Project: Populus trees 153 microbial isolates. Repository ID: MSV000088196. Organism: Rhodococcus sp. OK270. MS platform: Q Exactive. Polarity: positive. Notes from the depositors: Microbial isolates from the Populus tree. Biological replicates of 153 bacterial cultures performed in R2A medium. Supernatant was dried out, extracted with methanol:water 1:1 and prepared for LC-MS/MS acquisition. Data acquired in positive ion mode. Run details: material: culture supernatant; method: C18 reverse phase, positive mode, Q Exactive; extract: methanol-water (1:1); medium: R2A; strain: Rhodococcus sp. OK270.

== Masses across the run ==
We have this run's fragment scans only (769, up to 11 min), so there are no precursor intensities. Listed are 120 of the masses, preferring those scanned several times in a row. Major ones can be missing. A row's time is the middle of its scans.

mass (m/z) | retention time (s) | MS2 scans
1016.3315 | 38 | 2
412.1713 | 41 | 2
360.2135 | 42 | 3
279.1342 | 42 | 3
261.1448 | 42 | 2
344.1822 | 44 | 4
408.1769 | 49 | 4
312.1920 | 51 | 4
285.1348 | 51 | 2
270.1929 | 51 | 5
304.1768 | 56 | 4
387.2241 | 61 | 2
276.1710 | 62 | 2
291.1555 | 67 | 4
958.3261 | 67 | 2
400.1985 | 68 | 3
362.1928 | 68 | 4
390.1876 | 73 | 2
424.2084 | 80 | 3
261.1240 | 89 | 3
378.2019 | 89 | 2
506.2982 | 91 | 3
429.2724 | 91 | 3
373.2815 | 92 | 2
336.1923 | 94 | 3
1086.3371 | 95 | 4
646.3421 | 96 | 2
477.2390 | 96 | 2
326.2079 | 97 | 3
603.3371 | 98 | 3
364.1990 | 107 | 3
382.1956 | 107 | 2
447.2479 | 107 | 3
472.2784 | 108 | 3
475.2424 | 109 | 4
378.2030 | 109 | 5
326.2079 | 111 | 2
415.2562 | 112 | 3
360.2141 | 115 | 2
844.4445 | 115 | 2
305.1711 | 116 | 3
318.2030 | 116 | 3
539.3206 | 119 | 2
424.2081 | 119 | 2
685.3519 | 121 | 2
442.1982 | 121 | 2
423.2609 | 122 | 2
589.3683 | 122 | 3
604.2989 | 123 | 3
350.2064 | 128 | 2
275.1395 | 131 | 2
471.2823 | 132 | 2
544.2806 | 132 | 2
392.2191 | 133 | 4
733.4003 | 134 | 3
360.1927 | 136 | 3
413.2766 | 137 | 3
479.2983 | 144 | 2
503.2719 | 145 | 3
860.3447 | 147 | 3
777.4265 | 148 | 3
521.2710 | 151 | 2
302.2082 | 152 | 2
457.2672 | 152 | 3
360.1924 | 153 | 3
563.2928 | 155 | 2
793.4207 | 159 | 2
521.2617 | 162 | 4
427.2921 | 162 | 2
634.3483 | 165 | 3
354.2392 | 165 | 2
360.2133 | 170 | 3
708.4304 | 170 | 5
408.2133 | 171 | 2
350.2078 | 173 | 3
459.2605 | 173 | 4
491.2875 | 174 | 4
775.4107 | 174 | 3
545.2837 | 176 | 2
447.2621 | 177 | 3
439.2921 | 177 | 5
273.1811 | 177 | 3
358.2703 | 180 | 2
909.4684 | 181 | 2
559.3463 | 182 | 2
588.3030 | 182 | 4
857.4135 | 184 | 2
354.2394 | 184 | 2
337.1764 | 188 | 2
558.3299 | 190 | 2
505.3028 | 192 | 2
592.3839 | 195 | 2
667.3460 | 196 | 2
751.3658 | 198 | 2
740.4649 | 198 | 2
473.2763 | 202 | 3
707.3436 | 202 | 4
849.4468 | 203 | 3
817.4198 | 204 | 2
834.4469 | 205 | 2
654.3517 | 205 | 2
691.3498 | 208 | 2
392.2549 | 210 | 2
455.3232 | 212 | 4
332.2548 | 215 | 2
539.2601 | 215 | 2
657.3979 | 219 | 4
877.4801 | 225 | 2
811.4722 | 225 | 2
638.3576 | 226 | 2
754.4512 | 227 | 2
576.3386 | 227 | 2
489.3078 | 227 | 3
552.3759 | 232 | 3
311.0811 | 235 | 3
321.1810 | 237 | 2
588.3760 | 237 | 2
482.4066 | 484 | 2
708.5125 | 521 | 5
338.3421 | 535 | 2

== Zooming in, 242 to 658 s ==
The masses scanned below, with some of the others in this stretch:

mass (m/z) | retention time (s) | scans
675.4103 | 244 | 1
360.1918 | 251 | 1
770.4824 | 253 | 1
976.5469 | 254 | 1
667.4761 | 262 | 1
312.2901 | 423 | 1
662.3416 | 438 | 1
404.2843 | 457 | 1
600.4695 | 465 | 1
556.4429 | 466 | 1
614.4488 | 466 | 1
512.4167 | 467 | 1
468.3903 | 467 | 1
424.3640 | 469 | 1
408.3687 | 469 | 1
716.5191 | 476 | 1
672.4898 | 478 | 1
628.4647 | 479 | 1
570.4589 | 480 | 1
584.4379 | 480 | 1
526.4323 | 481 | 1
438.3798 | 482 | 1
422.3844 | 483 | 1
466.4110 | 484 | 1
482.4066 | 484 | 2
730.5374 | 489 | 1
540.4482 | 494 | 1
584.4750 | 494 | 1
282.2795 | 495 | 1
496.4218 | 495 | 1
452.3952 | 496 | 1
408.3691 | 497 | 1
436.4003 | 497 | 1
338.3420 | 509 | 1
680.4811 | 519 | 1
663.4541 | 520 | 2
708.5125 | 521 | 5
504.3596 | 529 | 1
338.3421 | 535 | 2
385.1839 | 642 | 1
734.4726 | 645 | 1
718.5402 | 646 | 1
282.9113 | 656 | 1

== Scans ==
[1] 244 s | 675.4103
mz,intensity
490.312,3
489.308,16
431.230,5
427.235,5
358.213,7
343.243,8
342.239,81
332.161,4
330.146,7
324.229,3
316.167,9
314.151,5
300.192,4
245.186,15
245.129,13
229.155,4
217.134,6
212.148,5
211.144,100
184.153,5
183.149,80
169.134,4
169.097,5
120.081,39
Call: Fragments with one fitting formula: 169.097 C8H13N2O2+.

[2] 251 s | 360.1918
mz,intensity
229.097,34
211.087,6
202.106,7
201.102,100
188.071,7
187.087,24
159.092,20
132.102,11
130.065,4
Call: Tentatively CCCCC(NC(=O)C(Cc1c[nH]c2ccccc12)NC(C)=O)C(=O)O or a related isomer (C19H25N3O4, [M+H]+). Confidence 0.52. Class: Carboxylic acids and derivatives.

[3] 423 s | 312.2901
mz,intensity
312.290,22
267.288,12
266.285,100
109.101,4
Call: Ion C19H38NO2+, likely [M+H]+ of C19H37NO2; structure open. Confidence 0.73.
Possible structures for C19H37NO2 [M+H]+ (probability): CCCCCCCCC=CCCCCCCCC(N)C(=O)O (in silico) 14%; not listed 86%

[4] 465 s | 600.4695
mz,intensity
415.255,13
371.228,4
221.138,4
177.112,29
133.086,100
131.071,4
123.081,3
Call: Likely Polidocanol, CCCCCCCCCCCCOCCOCCOCCOCCOCCOCCOCCOCCOCCO or a close isomer (C30H62O10, [M+NH4]+). Confidence 0.76. Class: Organooxygen compounds.

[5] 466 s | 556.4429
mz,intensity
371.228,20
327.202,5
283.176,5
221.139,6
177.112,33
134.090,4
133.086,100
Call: Tentatively Octaethylene glycol monododecyl ether, CCCCCCCCCCCCOCCOCCOCCOCCOCCOCCOCCOCCO or a related isomer (C28H58O9, [M+NH4]+). Confidence 0.68. Class: Organooxygen compounds.

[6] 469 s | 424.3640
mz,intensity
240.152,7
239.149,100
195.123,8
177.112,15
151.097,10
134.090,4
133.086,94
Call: Likely Laureth-5, CCCCCCCCCCCCOCCOCCOCCOCCOCCO or a close isomer (C22H46O6, [M+NH4]+). Confidence 0.79. Class: Organooxygen compounds.
Possible structures for C22H46O6 [M+NH4]+ (probability): Laureth-5, CCCCCCCCCCCCOCCOCCOCCOCCOCCO 44%; CCCCCCCCCCC(C)OCCOCCOCCOCCOCCO 17%; CCCCCCCCCC(CC)OCCOCCOCCOCCOCCO 4%; CCCCCCCC(CCCC)OCCOCCOCCOCCOCCO 3%; not listed 32%

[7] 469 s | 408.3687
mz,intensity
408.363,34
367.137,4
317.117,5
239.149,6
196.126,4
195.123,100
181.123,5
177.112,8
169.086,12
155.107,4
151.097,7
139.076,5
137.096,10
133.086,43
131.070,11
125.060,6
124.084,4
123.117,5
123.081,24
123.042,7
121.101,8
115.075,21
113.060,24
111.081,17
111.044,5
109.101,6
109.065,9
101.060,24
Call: Tentatively 2-[2-[2-(2-tetradecoxyethoxy)ethoxy]ethoxy]ethanol, CCCCCCCCCCCCCCOCCOCCOCCOCCO or a related isomer (C22H46O5, [M+NH4]+). Confidence 0.66.

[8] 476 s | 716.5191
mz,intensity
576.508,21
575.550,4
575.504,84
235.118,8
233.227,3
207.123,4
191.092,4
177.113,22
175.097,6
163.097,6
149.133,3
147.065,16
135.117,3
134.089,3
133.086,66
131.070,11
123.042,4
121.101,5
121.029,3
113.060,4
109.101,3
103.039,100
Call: Tentative composition C35H74NO13+. A better scan would help confirm this. Confidence 0.73.
Possible structures for C35H70O13 [M+NH4]+ (probability): CCCCCCCCCCCCCOCCOCCOCCOCCOCCOCCOCCOCCOCCOCCOCC(=O)O 21%; not listed 79%

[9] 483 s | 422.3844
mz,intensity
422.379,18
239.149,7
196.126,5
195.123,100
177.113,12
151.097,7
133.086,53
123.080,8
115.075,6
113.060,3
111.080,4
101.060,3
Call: Ion C23H52NO5+, likely [M+NH4]+ of C23H48O5; structure open. Confidence 0.84.
Possible structures for C23H48O5 [M+NH4]+ (probability): 2-[2-[2-(2-pentadecoxyethoxy)ethoxy]ethoxy]ethanol, CCCCCCCCCCCCCCCOCCOCCOCCOCCO 48%; not listed 52%

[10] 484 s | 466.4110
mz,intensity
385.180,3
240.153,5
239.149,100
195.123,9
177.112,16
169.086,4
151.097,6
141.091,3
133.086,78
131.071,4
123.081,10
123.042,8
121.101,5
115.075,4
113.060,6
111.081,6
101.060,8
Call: Tentative composition C25H56NO6+. Confidence 0.57.
Possible structures for C25H52O6 [M+NH4]+ (probability): CCCCCCCCCCCCCCCOCCOCCOCCOCCOCCO 22%; CCCCCCCCCCCCCC(C)OCCOCCOCCOCCOCCO (in silico) 3%; not listed 75%

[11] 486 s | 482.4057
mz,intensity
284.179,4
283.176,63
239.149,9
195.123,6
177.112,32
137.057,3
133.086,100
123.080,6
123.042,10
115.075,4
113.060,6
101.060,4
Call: Fragment formulas: 283.176 C12H27O7+, 239.149 C10H23O6+. Ion C25H56NO7+, likely [M+NH4]+ of C25H52O7; structure open. Confidence 0.88. Class: Organooxygen compounds.
Possible structures for C25H52O7 [M+NH4]+ (probability): CCCCCCCCCCCCCOCCOCCOCCOCCOCCOCCO 24%; CCCCCCCCCCCC(C)OCCOCCOCCOCCOCCOCCO (in silico) 8%; not listed 68%

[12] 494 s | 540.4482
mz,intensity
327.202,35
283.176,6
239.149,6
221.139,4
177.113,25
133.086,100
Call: Peaks explained: 327.202 C14H31O8+, 283.176 C12H27O7+. Tentatively CCCCCCCCCCCCCCOCCOCCOCCOCCOCCOCCOCCO or a related isomer (C28H58O8, [M+NH4]+). Confidence 0.51. Class: Organooxygen compounds.

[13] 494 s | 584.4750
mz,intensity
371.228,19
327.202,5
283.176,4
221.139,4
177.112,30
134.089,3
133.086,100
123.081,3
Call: Tentative composition C30H66NO9+. Confidence 0.66. Class: Organooxygen compounds.
Possible structures for C30H62O9 [M+NH4]+ (probability): CCCCCCCCCCCCCCOCCOCCOCCOCCOCCOCCOCCOCCO 47%; not listed 53%

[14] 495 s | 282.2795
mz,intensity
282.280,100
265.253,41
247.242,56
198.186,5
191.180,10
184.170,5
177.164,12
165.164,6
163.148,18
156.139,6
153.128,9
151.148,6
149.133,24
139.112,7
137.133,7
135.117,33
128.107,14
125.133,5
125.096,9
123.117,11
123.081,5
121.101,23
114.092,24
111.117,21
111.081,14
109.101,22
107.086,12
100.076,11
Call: Assigned ions: 265.253 C18H33O+, 247.242 C18H31+, 149.133 C11H17+, 135.117 C10H15+, 121.101 C9H13+, 114.092 C6H12NO+. A weak lead: FA 18:1 amide, C18H35NO, [M+H]+. Confidence 0.52.

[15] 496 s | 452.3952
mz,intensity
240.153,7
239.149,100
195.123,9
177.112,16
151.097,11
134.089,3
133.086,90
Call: Ion C24H54NO6+, likely [M+NH4]+ of C24H50O6; structure open. Confidence 0.75. Class: Organooxygen compounds.

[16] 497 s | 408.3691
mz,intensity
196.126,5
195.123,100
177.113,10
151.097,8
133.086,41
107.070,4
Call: Tentatively 2-[2-[2-(2-tetradecoxyethoxy)ethoxy]ethoxy]ethanol, CCCCCCCCCCCCCCOCCOCCOCCOCCO or a related isomer (C22H46O5, [M+NH4]+). Confidence 0.69. Class: Organooxygen compounds.

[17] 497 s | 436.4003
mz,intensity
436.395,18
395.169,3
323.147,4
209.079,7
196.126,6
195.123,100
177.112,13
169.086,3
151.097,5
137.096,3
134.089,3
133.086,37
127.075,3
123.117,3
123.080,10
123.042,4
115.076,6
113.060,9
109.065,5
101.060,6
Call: Fragments: 195.123 C8H19O5+, 123.080 C8H11O+, 115.076 C6H11O2+, 113.060 C6H9O2+. Tentatively 2-[2-[2-(2-hexadecoxyethoxy)ethoxy]ethoxy]ethanol, CCCCCCCCCCCCCCCCOCCOCCOCCOCCO or a related isomer (C24H50O5, [M+NH4]+). Confidence 0.68. Class: Organooxygen compounds.

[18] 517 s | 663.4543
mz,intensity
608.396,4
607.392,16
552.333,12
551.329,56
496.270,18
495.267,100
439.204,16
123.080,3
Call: Likely Tris(2,4-di-tert-butylphenyl)phosphate, CC(C)(C)c1ccc(OP(=O)(Oc2ccc(C(C)(C)C)cc2C(C)(C)C)Oc2ccc(C(C)(C)C)cc2C(C)(C)C)c(C(C)(C)C)c1 (C42H63O4P, [M+H]+). Confidence 0.83. Class: Organic phosphoric acids and derivatives.
Possible structures for C42H63O4P [M+H]+ (probability): Tris(2,4-di-tert-butylphenyl)phosphate, CC(C)(C)c1ccc(OP(=O)(Oc2ccc(C(C)(C)C)cc2C(C)(C)C)Oc2ccc(C(C)(C)C)cc2C(C)(C)C)c(C(C)(C)C)c1 83%; not listed 17%

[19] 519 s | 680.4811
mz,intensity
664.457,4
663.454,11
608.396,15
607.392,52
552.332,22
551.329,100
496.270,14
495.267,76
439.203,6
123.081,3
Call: Elutes with scan 18, and the two masses fit one molecule, C42H63O4P, as [M+H]+ there and [M+NH4]+ here. Likely Tris(2,4-di-tert-butylphenyl)phosphate, CC(C)(C)c1ccc(OP(=O)(Oc2ccc(C(C)(C)C)cc2C(C)(C)C)Oc2ccc(C(C)(C)C)cc2C(C)(C)C)c(C(C)(C)C)c1 (C42H63O4P, [M+NH4]+). Confidence 0.80. Class: Organic phosphoric acids and derivatives.
Possible structures for C42H63O4P [M+NH4]+ (probability): Tris(2,4-di-tert-butylphenyl)phosphate, CC(C)(C)c1ccc(OP(=O)(Oc2ccc(C(C)(C)C)cc2C(C)(C)C)Oc2ccc(C(C)(C)C)cc2C(C)(C)C)c(C(C)(C)C)c1 80%; not listed 20%

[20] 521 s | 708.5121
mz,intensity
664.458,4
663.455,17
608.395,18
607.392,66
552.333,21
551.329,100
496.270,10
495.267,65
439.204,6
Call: Candidate ion formulas, none certain: C44H71NO4P+, score 0.13. Mass differences fit C2H7N to 663.455.

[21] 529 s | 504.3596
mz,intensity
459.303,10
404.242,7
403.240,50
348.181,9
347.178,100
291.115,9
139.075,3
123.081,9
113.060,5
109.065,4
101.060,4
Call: Mass differences fit C2H7N to 459.303. Fragments with one fitting formula: 123.081 C8H11O+, 113.060 C6H9O2+.

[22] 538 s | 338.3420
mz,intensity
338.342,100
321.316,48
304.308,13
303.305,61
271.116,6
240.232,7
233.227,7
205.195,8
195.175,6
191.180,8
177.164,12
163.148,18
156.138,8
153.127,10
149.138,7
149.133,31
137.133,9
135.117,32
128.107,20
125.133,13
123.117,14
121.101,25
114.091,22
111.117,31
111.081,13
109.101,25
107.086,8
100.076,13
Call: Fragments: 321.316 C22H41O+, 303.305 C22H39+, 135.117 C10H15+, 111.117 C8H15+. A weak lead: FA 22:1 amide, C22H43NO, [M+H]+. Confidence 0.51.

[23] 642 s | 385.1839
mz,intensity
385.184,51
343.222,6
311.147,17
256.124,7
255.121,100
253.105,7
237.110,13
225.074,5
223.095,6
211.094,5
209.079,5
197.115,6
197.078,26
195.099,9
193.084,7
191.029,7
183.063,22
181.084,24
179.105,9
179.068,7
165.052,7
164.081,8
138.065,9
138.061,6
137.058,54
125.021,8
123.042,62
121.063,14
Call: Fragments: 255.121 C11H20NaO5+, 137.058 C6H10NaO2+, 123.042 C5H8NaO2+. Tentative composition C17H30NaO8+. Confidence 0.60.

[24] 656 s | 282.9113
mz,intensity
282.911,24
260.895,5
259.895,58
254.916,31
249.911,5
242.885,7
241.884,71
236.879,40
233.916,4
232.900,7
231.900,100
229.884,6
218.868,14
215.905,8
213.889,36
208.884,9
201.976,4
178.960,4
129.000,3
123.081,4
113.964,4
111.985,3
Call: Reads as inorganic or metal-containing ion. Confidence 0.80.

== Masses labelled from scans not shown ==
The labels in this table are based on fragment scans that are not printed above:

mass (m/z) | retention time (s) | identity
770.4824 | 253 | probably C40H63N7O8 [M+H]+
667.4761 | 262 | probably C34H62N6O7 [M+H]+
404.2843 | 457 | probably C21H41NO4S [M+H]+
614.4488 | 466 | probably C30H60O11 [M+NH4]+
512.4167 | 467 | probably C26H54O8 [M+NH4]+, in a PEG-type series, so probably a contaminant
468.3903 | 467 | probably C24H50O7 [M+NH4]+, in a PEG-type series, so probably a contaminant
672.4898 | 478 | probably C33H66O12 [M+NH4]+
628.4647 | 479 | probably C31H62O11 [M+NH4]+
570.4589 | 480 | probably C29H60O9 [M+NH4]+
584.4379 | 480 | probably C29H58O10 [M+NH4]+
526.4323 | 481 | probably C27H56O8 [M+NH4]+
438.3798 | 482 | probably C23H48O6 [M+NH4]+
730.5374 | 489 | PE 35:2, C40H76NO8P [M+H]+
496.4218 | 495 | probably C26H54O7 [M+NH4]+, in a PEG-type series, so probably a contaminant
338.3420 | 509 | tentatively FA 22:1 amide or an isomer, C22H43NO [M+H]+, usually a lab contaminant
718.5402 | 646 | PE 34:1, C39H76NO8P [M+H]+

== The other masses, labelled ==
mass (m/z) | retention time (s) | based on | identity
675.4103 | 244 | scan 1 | unknown
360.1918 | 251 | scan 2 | tentatively CCCCC(NC(=O)C(Cc1c[nH]c2ccccc12)NC(C)=O)C(=O)O or an isomer, C19H25N3O4 [M+H]+
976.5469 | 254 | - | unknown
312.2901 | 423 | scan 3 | probably C19H37NO2 [M+H]+
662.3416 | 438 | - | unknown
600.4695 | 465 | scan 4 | likely Polidocanol or an isomer, C30H62O10 [M+NH4]+, usually a lab contaminant
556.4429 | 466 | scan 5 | tentatively Octaethylene glycol monododecyl ether or an isomer, C28H58O9 [M+NH4]+, usually a lab contaminant
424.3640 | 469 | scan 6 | likely Laureth-5 or an isomer, C22H46O6 [M+NH4]+, usually a lab contaminant
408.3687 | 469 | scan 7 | tentatively 2-[2-[2-(2-tetradecoxyethoxy)ethoxy]ethoxy]ethanol or an isomer, C22H46O5 [M+NH4]+, usually a lab contaminant
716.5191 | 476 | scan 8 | tentatively C35H74NO13+
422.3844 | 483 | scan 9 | probably C23H48O5 [M+NH4]+
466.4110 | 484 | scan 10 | tentatively C25H56NO6+
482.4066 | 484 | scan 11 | probably C25H52O7 [M+NH4]+
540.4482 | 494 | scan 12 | tentatively CCCCCCCCCCCCCCOCCOCCOCCOCCOCCOCCOCCO or an isomer, C28H58O8 [M+NH4]+, usually a lab contaminant
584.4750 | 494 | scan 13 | tentatively C30H66NO9+, in a PEG-type series, so probably a contaminant
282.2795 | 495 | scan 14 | tentatively FA 18:1 amide, C18H35NO [M+H]+, usually a lab contaminant
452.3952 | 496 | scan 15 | probably C24H50O6 [M+NH4]+, in a PEG-type series, so probably a contaminant
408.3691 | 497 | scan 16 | tentatively 2-[2-[2-(2-tetradecoxyethoxy)ethoxy]ethoxy]ethanol or an isomer, C22H46O5 [M+NH4]+, usually a lab contaminant
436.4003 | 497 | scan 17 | tentatively 2-[2-[2-(2-hexadecoxyethoxy)ethoxy]ethoxy]ethanol or an isomer, C24H50O5 [M+NH4]+, usually a lab contaminant
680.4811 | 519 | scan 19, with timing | probably [M+NH4]+ of the molecule that gives 663.4541 (likely Tris(2,4-di-tert-butylphenyl)phosphate), usually a lab contaminant
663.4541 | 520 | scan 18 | likely Tris(2,4-di-tert-butylphenyl)phosphate, C42H63O4P [M+H]+, usually a lab contaminant
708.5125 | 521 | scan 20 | unknown
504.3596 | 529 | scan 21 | unknown
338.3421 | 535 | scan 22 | tentatively FA 22:1 amide, C22H43NO [M+H]+, usually a lab contaminant
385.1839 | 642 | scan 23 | tentatively C17H30NaO8+
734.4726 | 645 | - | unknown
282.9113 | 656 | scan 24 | probably an inorganic or metal-containing ion

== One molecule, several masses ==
- At 520 s, 2 masses probably come from one molecule, likely Tris(2,4-di-tert-butylphenyl)phosphate (C42H63O4P), usually a lab contaminant: 663.4541 [M+H]+ and 680.4811 [M+NH4]+.